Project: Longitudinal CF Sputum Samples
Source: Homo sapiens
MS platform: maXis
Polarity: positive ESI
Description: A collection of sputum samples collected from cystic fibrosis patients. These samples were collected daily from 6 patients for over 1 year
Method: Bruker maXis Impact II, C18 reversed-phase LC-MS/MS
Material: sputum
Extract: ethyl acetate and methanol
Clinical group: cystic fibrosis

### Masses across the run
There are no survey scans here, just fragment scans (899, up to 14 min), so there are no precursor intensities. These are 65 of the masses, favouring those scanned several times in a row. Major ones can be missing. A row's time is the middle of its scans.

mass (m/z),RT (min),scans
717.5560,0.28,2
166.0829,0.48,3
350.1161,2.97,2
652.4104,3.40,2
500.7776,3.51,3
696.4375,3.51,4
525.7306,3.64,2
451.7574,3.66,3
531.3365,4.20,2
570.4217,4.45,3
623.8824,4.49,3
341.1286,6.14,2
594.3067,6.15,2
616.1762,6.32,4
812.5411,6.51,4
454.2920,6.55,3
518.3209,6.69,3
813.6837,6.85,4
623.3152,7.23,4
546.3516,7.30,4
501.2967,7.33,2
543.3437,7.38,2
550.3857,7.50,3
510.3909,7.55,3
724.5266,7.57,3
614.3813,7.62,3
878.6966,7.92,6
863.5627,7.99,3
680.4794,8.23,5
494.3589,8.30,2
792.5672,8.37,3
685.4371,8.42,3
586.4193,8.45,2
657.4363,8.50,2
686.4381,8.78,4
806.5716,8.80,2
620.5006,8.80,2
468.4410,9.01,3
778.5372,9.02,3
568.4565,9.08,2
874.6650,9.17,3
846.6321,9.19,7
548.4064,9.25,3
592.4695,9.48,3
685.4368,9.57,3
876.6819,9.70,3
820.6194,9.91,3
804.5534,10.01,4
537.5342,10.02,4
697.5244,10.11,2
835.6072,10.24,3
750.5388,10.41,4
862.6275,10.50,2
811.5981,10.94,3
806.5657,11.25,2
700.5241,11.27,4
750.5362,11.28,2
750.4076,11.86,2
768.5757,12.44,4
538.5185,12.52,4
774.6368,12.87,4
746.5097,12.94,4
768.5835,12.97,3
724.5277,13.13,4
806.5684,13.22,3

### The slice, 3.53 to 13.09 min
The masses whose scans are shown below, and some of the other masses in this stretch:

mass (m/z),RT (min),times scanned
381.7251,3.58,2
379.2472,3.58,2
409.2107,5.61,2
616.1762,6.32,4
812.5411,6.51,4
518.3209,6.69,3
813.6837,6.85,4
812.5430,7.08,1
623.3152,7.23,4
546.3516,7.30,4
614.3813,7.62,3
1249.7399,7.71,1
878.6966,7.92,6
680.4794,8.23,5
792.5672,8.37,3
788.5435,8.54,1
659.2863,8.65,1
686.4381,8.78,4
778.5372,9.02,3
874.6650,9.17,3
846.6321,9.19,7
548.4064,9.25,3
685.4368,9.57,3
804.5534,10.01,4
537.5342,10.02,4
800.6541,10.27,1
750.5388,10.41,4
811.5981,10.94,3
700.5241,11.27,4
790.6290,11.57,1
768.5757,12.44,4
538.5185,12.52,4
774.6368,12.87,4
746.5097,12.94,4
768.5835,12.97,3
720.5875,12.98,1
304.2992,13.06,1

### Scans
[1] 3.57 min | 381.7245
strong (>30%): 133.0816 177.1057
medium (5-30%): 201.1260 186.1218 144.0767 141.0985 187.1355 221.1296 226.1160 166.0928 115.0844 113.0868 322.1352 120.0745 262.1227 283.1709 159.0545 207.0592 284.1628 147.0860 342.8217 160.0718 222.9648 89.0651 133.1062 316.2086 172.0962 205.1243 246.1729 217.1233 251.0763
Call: Small ions: 172.0962 C8H14NO3+, 144.0767 C5H10N3O2+. Formula: undetermined. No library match.

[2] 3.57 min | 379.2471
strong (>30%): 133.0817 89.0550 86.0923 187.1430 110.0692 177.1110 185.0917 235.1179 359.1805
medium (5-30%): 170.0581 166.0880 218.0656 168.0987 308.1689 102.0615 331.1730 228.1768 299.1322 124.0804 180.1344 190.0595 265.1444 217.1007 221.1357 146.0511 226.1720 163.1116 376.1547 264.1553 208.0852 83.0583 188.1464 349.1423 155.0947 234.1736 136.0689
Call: Best ion formula, uncertain: C22H35O5+. Some main peaks are unassigned, so the spectrum may be mixed.

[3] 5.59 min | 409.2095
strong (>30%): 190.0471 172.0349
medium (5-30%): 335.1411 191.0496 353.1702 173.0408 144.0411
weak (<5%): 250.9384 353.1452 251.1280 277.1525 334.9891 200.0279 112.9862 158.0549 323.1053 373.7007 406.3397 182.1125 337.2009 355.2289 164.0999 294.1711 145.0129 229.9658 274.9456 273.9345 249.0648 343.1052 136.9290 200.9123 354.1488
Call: Best ion formula, uncertain: C24H29N2O4+. This scan alone may not settle the call. Some main peaks are unassigned, so the spectrum may be mixed.

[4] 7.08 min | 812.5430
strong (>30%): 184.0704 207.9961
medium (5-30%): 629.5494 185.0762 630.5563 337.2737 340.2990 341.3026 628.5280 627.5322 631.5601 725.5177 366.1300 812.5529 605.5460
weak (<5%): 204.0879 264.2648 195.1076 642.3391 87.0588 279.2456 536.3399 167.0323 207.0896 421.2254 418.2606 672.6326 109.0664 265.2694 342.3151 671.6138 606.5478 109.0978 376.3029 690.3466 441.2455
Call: Ion formula C44H79NO10P+; adduct and structure open.

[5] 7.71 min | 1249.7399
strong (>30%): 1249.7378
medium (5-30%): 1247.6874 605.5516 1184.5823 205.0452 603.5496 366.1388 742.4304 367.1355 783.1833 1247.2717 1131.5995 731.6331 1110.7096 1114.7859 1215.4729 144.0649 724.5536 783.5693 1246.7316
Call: Best ion formula, uncertain: C60H110N2NaO23+. This ion alone may not settle the call.

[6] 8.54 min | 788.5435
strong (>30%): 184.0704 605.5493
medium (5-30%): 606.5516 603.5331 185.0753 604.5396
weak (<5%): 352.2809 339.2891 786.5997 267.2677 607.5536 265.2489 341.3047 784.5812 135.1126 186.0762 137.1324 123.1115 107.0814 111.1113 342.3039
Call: Ion formula C42H79NO10P+; adduct and structure open.

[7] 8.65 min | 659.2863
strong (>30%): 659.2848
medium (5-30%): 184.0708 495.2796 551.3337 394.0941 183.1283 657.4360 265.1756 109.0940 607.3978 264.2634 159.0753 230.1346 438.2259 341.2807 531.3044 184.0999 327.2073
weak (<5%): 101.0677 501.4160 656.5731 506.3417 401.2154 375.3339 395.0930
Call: Candidate ion formulas, none certain: C34H42F3N4O4S+ 0.09. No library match.

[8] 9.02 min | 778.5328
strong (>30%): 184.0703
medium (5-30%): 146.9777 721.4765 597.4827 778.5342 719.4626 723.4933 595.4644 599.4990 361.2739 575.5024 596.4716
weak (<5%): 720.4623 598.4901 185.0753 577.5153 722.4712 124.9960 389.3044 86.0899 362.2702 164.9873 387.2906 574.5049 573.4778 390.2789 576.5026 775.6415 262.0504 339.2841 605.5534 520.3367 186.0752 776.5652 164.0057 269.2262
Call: Ion formula C44H77NO8P+; adduct and structure open.

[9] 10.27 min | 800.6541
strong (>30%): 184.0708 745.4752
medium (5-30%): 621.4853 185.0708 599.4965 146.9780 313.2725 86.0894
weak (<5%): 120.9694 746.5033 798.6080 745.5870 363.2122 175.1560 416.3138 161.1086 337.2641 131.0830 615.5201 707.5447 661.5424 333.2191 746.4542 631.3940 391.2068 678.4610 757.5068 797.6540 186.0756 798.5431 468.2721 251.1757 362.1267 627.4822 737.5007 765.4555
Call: Ion formula C46H91NO7P+; adduct and structure open. This scan alone may not settle the call.

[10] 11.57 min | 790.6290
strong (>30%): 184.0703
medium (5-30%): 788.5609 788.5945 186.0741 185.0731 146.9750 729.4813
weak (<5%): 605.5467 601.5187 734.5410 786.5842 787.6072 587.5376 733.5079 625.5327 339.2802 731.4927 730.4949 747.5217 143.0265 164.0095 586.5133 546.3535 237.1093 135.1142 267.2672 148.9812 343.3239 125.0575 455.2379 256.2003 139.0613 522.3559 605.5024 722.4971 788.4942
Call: Ion formula C44H89NO8P+; adduct and structure open.

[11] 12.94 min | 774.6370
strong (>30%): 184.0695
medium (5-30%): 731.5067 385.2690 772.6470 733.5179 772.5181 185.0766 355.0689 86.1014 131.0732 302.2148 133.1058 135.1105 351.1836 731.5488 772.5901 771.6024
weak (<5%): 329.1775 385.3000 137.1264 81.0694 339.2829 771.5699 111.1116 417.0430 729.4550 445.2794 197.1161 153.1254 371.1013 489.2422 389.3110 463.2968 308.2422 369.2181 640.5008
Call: Ion formula C44H89NO7P+; adduct and structure open. This scan alone may not settle the call.

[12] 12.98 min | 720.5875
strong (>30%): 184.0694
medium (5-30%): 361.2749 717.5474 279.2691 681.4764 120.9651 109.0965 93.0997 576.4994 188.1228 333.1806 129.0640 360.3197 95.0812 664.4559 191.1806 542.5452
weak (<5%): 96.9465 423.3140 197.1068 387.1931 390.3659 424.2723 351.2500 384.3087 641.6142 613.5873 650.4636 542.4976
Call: Ion formula C40H83NO7P+; adduct and structure open.

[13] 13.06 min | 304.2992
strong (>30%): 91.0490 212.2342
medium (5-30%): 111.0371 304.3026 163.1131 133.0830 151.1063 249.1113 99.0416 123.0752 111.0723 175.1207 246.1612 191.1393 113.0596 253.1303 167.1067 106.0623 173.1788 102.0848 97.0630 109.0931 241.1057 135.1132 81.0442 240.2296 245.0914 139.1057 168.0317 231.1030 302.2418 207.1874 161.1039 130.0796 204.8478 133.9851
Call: Best ion formula, uncertain: C21H38N+. Some main peaks are unassigned, so the spectrum may be mixed.

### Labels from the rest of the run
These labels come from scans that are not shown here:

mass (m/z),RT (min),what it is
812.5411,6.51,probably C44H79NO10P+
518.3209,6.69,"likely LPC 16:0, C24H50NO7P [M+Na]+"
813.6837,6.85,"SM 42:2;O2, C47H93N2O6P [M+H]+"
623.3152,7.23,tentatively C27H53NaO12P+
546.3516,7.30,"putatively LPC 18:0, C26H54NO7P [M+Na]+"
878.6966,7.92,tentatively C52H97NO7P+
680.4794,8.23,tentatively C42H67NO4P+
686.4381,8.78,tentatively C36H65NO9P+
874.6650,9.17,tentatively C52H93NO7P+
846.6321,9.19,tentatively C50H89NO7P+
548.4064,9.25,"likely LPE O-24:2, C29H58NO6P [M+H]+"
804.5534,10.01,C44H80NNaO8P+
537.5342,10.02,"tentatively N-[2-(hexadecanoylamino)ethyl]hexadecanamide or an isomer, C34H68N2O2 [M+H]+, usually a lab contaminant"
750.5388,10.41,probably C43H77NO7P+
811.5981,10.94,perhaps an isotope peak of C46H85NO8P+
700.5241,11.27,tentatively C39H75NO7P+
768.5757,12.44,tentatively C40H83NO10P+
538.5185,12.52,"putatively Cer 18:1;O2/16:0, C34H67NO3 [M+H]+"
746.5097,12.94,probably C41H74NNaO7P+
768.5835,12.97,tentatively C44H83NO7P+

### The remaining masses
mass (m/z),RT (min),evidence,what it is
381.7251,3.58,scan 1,unassigned
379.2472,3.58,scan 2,tentatively C22H35O5+ (the spectrum may be mixed)
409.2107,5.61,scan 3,tentatively C24H29N2O4+ (the spectrum may be mixed)
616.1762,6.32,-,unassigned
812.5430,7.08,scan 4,probably C44H79NO10P+
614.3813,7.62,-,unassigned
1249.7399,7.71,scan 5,tentatively C60H110N2NaO23+
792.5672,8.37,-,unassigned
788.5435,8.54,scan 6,probably C42H79NO10P+
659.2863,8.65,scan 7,unassigned
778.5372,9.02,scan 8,probably C44H77NO8P+
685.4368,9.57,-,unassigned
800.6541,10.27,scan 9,probably C46H91NO7P+
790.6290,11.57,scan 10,probably C44H89NO8P+
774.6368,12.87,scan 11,probably C44H89NO7P+
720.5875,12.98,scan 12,probably C40H83NO7P+
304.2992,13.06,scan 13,tentatively C21H38N+ (the spectrum may be mixed)